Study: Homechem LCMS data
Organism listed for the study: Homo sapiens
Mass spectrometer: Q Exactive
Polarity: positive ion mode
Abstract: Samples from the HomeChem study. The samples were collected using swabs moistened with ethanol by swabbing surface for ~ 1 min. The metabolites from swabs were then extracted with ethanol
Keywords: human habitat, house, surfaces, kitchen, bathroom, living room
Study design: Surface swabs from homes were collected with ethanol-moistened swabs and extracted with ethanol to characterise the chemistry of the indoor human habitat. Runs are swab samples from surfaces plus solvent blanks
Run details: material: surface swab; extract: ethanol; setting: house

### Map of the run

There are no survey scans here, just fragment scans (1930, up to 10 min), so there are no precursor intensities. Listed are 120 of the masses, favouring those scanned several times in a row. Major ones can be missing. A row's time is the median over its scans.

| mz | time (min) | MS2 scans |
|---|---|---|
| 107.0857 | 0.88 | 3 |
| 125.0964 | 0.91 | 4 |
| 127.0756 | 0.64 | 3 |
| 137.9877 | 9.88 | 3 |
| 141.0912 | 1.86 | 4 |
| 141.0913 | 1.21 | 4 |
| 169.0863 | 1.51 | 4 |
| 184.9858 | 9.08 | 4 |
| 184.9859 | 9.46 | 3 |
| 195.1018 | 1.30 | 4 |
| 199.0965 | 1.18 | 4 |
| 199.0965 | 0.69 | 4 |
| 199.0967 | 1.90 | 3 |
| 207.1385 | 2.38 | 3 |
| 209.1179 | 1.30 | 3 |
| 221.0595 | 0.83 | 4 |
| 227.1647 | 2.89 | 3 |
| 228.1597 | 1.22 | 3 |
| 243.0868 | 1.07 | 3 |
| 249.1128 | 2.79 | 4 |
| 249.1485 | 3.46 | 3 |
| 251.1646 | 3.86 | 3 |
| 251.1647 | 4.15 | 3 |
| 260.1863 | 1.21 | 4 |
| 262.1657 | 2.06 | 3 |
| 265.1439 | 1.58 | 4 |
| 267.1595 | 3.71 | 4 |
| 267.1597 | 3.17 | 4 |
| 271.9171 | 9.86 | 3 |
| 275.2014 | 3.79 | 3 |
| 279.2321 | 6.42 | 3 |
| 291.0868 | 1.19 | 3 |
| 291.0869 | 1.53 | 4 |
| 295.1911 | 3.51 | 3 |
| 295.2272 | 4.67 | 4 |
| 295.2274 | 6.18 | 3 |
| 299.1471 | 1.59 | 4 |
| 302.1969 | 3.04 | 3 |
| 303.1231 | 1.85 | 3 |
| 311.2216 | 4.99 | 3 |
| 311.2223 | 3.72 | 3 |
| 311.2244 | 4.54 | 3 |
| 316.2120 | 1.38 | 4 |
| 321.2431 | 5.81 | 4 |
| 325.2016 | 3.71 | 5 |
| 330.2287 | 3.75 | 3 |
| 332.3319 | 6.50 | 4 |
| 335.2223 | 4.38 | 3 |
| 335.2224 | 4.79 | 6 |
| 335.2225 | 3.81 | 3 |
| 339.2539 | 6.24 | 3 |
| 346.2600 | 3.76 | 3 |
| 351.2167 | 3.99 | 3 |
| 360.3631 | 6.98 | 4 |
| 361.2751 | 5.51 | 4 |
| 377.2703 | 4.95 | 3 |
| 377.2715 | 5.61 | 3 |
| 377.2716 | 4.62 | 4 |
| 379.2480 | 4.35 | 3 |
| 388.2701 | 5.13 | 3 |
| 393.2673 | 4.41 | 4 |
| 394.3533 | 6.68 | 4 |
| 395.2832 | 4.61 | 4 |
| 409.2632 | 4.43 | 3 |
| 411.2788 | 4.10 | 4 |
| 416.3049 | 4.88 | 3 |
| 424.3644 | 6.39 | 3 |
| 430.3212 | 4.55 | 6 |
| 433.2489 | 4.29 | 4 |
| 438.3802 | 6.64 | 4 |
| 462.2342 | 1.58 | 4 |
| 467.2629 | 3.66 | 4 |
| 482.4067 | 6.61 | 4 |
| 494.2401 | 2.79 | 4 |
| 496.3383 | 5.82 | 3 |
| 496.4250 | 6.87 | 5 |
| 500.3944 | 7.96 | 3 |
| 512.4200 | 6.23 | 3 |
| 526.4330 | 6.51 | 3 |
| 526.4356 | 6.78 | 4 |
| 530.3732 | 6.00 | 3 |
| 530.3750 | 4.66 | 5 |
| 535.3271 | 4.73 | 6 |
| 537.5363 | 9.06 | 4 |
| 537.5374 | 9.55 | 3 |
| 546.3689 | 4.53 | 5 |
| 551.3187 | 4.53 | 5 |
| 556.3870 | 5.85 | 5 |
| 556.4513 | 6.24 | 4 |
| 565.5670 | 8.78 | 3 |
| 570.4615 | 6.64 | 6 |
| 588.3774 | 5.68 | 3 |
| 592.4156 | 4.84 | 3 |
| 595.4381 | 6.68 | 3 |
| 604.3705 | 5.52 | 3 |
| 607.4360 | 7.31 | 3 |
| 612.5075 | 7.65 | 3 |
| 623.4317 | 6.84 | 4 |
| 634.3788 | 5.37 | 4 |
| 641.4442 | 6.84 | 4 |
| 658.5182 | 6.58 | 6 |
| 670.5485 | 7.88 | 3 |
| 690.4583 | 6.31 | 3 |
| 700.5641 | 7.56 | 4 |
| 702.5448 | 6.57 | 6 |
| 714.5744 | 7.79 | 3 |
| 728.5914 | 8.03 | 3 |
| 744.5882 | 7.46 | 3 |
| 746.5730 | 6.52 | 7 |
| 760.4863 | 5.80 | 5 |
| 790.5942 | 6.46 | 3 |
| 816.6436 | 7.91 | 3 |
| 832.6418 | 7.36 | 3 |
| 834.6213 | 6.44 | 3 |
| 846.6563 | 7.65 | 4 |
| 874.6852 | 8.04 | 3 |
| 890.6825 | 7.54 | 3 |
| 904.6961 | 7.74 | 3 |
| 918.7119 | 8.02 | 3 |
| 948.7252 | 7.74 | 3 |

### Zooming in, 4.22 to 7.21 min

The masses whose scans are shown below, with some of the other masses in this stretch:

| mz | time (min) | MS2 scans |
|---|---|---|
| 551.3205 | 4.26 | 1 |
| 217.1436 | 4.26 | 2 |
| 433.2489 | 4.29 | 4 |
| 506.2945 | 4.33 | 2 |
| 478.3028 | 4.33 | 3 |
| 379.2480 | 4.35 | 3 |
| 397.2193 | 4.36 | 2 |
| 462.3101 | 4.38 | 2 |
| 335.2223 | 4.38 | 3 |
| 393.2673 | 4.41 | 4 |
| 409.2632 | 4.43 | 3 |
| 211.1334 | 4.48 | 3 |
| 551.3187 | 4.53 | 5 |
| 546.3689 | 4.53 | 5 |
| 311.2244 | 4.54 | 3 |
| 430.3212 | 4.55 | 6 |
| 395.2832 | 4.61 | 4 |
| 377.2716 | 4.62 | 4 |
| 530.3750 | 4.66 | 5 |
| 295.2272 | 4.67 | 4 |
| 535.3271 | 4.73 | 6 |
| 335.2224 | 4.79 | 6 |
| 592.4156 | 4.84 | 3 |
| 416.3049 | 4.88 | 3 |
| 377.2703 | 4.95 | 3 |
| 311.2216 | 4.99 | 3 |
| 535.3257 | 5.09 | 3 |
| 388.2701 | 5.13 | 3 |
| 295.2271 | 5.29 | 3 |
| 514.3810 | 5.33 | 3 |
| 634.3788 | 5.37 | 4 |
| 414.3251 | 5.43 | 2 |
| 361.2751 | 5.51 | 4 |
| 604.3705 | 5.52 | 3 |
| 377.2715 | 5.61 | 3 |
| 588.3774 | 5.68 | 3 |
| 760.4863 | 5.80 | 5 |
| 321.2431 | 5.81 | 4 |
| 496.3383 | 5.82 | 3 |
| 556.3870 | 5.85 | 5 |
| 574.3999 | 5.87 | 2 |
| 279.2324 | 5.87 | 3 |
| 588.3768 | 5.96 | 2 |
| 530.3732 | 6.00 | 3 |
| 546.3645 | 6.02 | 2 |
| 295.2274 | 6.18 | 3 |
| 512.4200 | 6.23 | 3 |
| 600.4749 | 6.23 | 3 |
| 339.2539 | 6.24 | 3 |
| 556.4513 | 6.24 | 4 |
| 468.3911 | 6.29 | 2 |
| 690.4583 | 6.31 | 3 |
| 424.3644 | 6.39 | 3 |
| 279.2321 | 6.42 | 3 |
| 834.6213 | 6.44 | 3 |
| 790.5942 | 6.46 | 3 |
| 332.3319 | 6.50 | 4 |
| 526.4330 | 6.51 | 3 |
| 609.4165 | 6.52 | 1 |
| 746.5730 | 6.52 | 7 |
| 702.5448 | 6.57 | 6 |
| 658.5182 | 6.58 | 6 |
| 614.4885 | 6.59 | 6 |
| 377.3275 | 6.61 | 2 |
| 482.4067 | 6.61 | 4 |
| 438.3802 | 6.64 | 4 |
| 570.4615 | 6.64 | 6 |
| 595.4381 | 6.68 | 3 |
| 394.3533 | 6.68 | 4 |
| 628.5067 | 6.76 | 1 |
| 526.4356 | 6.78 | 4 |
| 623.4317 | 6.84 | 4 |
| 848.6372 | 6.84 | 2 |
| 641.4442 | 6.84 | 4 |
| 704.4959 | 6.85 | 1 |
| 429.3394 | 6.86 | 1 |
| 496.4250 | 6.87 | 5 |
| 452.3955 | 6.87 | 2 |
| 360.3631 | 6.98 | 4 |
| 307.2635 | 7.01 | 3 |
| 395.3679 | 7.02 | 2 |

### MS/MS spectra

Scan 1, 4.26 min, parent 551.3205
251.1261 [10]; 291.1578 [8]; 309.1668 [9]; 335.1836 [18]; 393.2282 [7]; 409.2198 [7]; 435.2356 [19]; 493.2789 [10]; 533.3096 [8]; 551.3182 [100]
Mass differences fit H2O to 533.3096. Ion C28H48NaO9+, likely [M+Na]+ of C28H48O9; structure open. A better scan would help confirm this. (p = 0.87)

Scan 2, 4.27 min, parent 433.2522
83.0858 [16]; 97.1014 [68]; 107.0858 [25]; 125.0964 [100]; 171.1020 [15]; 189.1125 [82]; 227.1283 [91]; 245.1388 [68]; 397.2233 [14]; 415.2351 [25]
Reads as magnesium adduct ion (MgC18H39N3O5S+). (p = 0.54)

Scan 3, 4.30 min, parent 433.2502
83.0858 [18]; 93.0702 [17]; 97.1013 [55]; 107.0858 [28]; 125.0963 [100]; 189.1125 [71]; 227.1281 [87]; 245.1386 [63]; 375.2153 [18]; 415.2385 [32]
Mass differences fit H2O to 415.2385. Small ions: 107.0858 C8H11+, 97.1013 C7H13+, 93.0702 C7H9+, 83.0858 C6H11+. No formula scored well. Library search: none.

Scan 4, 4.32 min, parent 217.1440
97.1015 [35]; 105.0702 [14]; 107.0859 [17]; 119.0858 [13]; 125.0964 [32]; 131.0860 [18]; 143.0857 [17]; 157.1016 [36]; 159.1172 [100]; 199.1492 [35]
Ion C11H21O4+, likely [M+H]+ of C11H20O4; structure open.

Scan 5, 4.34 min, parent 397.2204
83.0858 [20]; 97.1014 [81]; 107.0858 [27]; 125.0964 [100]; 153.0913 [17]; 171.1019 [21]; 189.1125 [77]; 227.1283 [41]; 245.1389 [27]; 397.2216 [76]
Tentative composition C21H33O7+. Another ion of the same compound would help confirm this. (p = 0.61)

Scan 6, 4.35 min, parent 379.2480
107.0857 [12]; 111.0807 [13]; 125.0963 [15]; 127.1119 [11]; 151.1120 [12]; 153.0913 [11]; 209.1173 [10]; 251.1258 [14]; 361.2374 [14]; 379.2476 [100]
Mass differences fit H2O to 361.2374. Ion C22H35O5+, likely [M+H]+ of C22H34O5; structure open. (p = 0.80)

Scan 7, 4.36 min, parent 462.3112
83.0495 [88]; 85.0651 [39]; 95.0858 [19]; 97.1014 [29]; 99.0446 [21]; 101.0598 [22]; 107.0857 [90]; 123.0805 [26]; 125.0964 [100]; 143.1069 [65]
Small ions: 107.0857 C8H11+, 99.0446 C5H7O2+, 97.1014 C7H13+, 85.0651 C5H9O+, 83.0495 C5H7O+. No formula scored well. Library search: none.

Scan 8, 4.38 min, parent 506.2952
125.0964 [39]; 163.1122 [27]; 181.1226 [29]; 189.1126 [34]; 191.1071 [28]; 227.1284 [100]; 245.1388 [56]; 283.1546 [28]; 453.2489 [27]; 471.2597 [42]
Mass differences fit H2O + NH3 to 471.2597. Tentative composition C24H44NO10+. (p = 0.88)

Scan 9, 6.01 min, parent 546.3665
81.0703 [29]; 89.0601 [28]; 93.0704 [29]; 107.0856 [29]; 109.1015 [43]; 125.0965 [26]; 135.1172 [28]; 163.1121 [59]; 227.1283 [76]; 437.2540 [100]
Ion C28H52NO9+, likely [M+NH4]+ of C28H48O9; structure open. A better scan would help confirm this. (p = 0.83).
Chance of each structure for C28H48O9 [M+NH4]+:
- CC(C)(C)CC(C)(C)c1ccc(OCCOCCOCCOCCOCCOCCOCC(=O)O)cc1 (in silico) (0.18)
- CCCCCCCCc1ccc(OCCOCCOCCOCCOCCOCCOCC(=O)O)cc1 (0.05)
- none of these (0.77)

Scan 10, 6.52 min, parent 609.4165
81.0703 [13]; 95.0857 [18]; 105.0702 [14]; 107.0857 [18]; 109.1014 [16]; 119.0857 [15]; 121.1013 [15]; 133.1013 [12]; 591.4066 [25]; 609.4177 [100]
Composition C38H57O6+; not identified further. (p = 0.98)

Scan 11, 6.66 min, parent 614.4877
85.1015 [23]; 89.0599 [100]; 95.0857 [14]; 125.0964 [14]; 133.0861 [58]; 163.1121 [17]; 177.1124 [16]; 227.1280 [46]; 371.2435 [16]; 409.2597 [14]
Ion C31H68NO10+, likely [M+NH4]+ of C31H64O10; structure open. (p = 0.90) Class: Organooxygen compounds. A better scan would help confirm this.

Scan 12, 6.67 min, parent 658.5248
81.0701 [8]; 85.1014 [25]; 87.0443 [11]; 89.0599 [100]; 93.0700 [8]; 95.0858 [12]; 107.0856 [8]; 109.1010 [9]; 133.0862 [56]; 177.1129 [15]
Tentative composition C37H72NO8+. This spectrum alone may not be enough to confirm it. (p = 0.55).
Chance of each structure for C37H68O8 [M+NH4]+:
- CCCCC(CC)C(=O)OCC(COC(=O)C(CC)CCCC)(COC(=O)C(CC)CCCC)COC(=O)C(CC)CCCC (0.19)
- CCCC(CCC)C(=O)OCC(COC(=O)C(CCC)CCC)(COC(=O)C(CCC)CCC)COC(=O)C(CCC)CCC (0.06)
- none of these (0.75)

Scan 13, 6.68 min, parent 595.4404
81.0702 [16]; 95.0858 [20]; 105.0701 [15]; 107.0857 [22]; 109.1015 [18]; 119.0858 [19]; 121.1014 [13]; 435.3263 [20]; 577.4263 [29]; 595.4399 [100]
Tentative composition C38H59O5+. A better scan would help confirm this. (p = 0.56)

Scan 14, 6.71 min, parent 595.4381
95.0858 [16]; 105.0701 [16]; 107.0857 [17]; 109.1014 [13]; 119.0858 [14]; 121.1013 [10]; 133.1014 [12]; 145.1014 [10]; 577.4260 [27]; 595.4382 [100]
Mass differences fit H2O to 577.4260. Tentative composition C38H59O5+. A better scan would help confirm this. (p = 0.78)

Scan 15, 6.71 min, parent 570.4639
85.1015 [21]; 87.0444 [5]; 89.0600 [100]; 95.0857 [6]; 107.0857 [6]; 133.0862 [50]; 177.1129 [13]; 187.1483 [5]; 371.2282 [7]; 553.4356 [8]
Small ions: 107.0857 C8H11+, 95.0857 C7H11+, 89.0600 C4H9O2+, 87.0444 C4H7O2+, 85.1015 C6H13+. Often a marker: 89.0600 (polyethylene glycol unit); isomers are possible. No formula scored well. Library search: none.

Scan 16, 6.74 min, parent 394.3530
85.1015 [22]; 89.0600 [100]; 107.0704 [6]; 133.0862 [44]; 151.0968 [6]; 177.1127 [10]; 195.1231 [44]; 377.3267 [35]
Mass differences fit NH3 to 377.3267. Ion C21H48NO5+, likely [M+NH4]+ of C21H44O5; structure open. A better scan would help confirm this. (p = 0.87).
Chance of each structure for C21H44O5 [M+NH4]+:
- 2-[2-[2-(2-tridecoxyethoxy)ethoxy]ethoxy]ethanol, CCCCCCCCCCCCCOCCOCCOCCOCCO (0.10)
- 2-[2-[2-(2-tridecan-7-yloxyethoxy)ethoxy]ethoxy]ethanol, CCCCCCC(CCCCCC)OCCOCCOCCOCCO (0.05)
- CCCCCCCCCCCC(C)OCCOCCOCCOCCO (in silico) (0.04)
- none of these (0.81)

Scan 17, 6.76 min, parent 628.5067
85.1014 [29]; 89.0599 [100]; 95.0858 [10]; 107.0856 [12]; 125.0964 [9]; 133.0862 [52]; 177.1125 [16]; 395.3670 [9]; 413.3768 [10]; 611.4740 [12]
Small ions: 107.0856 C8H11+, 95.0858 C7H11+, 89.0599 C4H9O2+, 85.1014 C6H13+. Often a marker: 89.0599 (polyethylene glycol unit); isomers are possible. No formula scored well. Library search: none.

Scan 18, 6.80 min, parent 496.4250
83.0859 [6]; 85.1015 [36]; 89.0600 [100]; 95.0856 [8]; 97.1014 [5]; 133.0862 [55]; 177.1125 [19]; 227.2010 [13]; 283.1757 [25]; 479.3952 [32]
Ion C26H58NO7+, likely [M+NH4]+ of C26H54O7; structure open. A better scan would help confirm this. (p = 0.85).
Chance of each structure for C26H54O7 [M+NH4]+:
- 3,6,9,12,15,18-Hexaoxadotriacontan-1-ol, CCCCCCCCCCCCCCOCCOCCOCCOCCOCCOCCO (0.33)
- none of these (0.67)

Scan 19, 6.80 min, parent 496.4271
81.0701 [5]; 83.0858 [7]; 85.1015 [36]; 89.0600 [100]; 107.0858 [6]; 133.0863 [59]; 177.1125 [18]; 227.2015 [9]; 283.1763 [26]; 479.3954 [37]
Small ions: 107.0858 C8H11+, 89.0600 C4H9O2+, 85.1015 C6H13+, 83.0858 C6H11+, 81.0701 C6H9+. Often a marker: 89.0600 (polyethylene glycol unit); isomers are possible. No formula scored well. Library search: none.

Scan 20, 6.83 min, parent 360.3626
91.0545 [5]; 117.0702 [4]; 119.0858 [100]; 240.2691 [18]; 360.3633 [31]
Tentatively (4-ethylphenyl)methyl-dimethyl-tetradecylazanium, CCCCCCCCCCCCCC[N+](C)(C)Cc1ccc(CC)cc1 or a related isomer (C25H46N, [M]+). (p = 0.62) Class: Benzene and substituted derivatives.

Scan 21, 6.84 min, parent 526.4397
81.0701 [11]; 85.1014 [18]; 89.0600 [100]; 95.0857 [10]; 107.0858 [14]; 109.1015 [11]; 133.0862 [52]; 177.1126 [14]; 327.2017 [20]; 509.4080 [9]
Small ions: 109.1015 C8H13+, 107.0858 C8H11+, 89.0600 C4H9O2+, 85.1014 C6H13+, 81.0701 C6H9+. Often a marker: 89.0600 (polyethylene glycol unit); isomers are possible. No formula scored well. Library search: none.

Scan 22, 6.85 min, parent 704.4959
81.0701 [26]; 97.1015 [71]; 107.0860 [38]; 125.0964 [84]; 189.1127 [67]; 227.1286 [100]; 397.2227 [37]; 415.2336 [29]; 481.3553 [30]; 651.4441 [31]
Ion C37H70NO11+, likely [M+NH4]+ of C37H66O11; structure open. (p = 0.99)

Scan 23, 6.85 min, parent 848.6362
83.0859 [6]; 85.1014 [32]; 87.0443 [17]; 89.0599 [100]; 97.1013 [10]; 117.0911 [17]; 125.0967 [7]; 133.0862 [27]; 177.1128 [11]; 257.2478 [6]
Ion C42H90NO15+, likely [M+NH4]+ of C42H86O15; structure open. (p = 0.75).
Chance of each structure for C42H86O15 [M+NH4]+:
- CCCCCCCCCCCCCCOCCOCCOCCOCCOCCOCCOCCOCCOCCOCCOCCOCCOCCOCCO (0.47)
- none of these (0.53)

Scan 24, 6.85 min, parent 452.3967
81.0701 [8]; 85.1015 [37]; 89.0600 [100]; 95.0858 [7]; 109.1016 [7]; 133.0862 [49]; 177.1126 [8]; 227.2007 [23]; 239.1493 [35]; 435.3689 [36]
Mass differences fit NH3 to 435.3689. Tentatively CCCCCCCCCCCCCCOCCOCCOCCOCCOCCO or a related isomer (C24H50O6, [M+NH4]+). (p = 0.51)

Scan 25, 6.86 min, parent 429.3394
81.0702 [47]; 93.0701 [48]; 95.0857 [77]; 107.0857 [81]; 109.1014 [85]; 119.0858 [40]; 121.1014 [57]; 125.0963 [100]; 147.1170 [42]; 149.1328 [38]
Precursor ion composition C28H45O3+; no structure assigned.

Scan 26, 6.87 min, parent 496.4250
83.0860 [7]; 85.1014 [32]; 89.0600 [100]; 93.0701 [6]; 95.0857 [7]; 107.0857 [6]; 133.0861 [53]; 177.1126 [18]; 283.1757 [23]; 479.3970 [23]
Mass differences fit NH3 to 479.3970. Tentatively 3,6,9,12,15,18-Hexaoxadotriacontan-1-ol, CCCCCCCCCCCCCCOCCOCCOCCOCCOCCOCCO or a related isomer (C26H54O7, [M+NH4]+). (p = 0.57)

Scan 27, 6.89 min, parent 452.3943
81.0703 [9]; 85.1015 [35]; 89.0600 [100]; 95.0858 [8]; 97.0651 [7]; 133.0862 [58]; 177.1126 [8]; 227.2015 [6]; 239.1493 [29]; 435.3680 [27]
Mass differences fit NH3 to 435.3680. Tentatively CCCCCCCCCCCCCCOCCOCCOCCOCCOCCO or a related isomer (C24H50O6, [M+NH4]+). (p = 0.52)

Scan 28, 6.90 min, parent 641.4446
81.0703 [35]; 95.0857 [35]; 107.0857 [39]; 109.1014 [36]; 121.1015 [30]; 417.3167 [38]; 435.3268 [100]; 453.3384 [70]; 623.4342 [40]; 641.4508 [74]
Mass differences fit H2O to 623.4342. Small ions: 109.1014 C8H13+, 107.0857 C8H11+, 95.0857 C7H11+, 81.0703 C6H9+. Candidate ion formulas, none certain: C39H61O7+, score 0.75; C38H62N2O4P+, score 0.14. The first would be C39H60O7 as [M+H]+. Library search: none.

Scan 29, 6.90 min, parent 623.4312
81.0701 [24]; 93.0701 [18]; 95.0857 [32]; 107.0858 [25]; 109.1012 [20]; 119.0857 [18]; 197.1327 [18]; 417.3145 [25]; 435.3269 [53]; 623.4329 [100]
Tentative composition C39H59O6+. (p = 0.58)

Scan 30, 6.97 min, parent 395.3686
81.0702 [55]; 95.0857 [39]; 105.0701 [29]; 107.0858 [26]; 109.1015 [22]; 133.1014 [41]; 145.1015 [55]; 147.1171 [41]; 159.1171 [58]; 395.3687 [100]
Tentative composition C29H47+. (p = 0.88).
Chance of each structure:
- Ikshusterol, CCC(CCC(C)C1CCC2C3C(O)C=C4CC(O)CCC4(C)C3CCC12C)C(C)C as [M+H-2H2O]+ (0.19)
- Stigmast-4-ene-3,6-diol, CCC(CCC(C)C1CCC2C3CC(O)C4=CC(O)CCC4(C)C3CCC12C)C(C)C as [M+H-2H2O]+ (0.04)
- CCC(CCC(C)C1CCC2C3C=CC4=CC=CCC4(C)C3CCC12C)C(C)C as [M+H]+ (0.04)
- none of these (0.73)

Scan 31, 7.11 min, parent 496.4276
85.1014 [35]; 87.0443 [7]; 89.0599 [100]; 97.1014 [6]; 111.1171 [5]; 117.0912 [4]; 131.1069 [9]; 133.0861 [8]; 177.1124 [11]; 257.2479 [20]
Small ions: 97.1014 C7H13+, 89.0599 C4H9O2+, 87.0443 C4H7O2+, 85.1014 C6H13+. Often a marker: 89.0599 (polyethylene glycol unit); isomers are possible. No formula scored well. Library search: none.

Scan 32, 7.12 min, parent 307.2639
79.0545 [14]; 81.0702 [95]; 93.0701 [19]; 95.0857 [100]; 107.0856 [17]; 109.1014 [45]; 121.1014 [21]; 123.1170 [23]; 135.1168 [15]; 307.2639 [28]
Ion C20H35O2+, likely [M+H]+ of C20H34O2; structure open. (p = 0.97)

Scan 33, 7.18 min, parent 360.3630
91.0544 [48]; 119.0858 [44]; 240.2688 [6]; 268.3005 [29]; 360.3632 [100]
Tentatively (4-ethylphenyl)methyl-dimethyl-tetradecylazanium, CCCCCCCCCCCCCC[N+](C)(C)Cc1ccc(CC)cc1 or a related isomer (C25H46N, [M]+). (p = 0.51). Class: Benzene and substituted derivatives.
Chance of each structure for C25H46N [M]+:
- (4-ethylphenyl)methyl-dimethyl-tetradecylazanium, CCCCCCCCCCCCCC[N+](C)(C)Cc1ccc(CC)cc1 (0.49)
- Cetalkonium, CCCCCCCCCCCCCCCC[N+](C)(C)Cc1ccccc1 (0.13)
- none of these (0.38)

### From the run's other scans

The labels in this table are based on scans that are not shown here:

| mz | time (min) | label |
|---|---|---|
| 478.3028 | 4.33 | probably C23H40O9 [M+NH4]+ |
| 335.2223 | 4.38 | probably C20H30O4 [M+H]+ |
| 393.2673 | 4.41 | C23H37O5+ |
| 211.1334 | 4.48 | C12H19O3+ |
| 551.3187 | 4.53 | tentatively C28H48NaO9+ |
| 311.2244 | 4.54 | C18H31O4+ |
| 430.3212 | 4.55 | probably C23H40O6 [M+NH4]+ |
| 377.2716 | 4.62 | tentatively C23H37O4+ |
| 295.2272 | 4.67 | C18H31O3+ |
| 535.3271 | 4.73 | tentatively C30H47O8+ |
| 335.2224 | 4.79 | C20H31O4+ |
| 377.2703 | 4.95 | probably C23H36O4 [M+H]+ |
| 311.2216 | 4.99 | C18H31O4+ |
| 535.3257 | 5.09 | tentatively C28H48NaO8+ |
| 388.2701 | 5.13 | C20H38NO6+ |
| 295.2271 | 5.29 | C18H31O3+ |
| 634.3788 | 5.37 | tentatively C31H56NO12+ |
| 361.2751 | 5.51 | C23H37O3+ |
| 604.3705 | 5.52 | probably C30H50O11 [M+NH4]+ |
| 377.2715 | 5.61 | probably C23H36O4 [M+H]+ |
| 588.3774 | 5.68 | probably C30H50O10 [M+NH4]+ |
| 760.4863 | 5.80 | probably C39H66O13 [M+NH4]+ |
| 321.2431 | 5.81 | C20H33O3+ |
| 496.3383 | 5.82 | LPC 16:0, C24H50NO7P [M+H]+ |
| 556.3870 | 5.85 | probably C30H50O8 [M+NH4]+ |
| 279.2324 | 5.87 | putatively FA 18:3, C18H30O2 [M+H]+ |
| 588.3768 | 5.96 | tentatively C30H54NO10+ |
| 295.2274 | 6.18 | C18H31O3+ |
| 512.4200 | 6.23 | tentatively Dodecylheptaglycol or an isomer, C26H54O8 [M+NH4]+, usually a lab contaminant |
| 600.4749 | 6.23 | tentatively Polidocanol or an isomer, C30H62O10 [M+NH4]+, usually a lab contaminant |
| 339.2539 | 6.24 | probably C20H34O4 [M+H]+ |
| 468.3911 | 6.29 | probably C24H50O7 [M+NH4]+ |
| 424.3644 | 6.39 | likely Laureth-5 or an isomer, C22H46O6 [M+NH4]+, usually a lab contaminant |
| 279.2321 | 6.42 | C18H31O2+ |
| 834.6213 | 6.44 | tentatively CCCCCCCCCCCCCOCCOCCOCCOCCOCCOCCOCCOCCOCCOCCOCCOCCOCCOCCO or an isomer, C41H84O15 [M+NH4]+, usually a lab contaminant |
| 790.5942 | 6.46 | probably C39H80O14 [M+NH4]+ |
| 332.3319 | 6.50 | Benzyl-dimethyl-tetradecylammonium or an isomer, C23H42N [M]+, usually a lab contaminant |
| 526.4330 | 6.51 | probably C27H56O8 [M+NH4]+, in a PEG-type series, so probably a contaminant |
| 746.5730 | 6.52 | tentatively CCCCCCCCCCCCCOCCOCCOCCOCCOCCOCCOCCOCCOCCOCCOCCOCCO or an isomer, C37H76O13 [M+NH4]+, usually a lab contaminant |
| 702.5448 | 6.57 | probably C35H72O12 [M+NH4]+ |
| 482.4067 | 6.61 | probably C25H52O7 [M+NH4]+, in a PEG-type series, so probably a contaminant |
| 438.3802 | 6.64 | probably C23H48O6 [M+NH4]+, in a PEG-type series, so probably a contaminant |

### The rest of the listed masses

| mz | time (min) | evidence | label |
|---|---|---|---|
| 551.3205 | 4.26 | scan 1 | probably C28H48O9 [M+Na]+ |
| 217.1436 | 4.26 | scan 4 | probably C11H20O4 [M+H]+ |
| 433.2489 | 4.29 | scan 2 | probably a magnesium adduct ion |
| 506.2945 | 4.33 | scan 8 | tentatively C24H44NO10+ |
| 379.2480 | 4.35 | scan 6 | probably C22H34O5 [M+H]+ |
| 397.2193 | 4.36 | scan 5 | tentatively C21H33O7+ |
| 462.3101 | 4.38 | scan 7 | unknown |
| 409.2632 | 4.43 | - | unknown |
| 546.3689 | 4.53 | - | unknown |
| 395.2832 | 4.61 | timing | probably [M+H-H2O]+ of the molecule that gives 430.3212 (C23H40O6) |
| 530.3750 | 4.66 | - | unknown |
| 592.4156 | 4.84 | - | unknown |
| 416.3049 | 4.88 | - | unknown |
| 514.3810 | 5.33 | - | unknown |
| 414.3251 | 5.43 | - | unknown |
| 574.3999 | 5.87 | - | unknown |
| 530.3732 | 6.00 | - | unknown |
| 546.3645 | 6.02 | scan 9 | probably C28H48O9 [M+NH4]+ |
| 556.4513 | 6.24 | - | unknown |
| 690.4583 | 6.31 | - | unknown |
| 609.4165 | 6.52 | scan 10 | C38H57O6+ |
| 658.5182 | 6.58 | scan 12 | tentatively C37H72NO8+ |
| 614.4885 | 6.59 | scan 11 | probably C31H64O10 [M+NH4]+ |
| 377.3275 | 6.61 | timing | probably [M+H]+ of the molecule that gives 394.3533 (C21H44O5), in a PEG-type series, so probably a contaminant |
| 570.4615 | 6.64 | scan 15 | unknown |
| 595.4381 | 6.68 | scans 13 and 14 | tentatively C38H59O5+ |
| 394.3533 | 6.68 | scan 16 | probably C21H44O5 [M+NH4]+, in a PEG-type series, so probably a contaminant |
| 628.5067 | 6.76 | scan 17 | unknown |
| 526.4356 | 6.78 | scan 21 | unknown |
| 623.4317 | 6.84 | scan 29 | tentatively C39H59O6+ |
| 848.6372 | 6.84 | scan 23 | probably C42H86O15 [M+NH4]+ |
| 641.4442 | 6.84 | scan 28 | unknown |
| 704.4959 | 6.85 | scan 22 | probably C37H66O11 [M+NH4]+ |
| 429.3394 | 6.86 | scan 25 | C28H45O3+ |
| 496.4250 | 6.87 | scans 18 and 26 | tentatively 3,6,9,12,15,18-Hexaoxadotriacontan-1-ol or an isomer, C26H54O7 [M+NH4]+, usually a lab contaminant |
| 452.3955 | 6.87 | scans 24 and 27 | tentatively CCCCCCCCCCCCCCOCCOCCOCCOCCOCCO or an isomer, C24H50O6 [M+NH4]+, usually a lab contaminant |
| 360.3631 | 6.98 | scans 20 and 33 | tentatively (4-ethylphenyl)methyl-dimethyl-tetradecylazanium or an isomer, C25H46N [M]+, usually a lab contaminant |
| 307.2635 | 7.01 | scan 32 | probably C20H34O2 [M+H]+ |
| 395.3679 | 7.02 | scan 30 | tentatively C29H47+ |

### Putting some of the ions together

- At 4.55 min, 2 masses probably come from one molecule, C23H40O6: 430.3212 [M+NH4]+ and 395.2832 [M+H-H2O]+.
- At 6.68 min, 2 masses probably come from one molecule, C21H44O5, in a PEG-type series, so probably a contaminant: 394.3533 [M+NH4]+ and 377.3275 [M+H]+.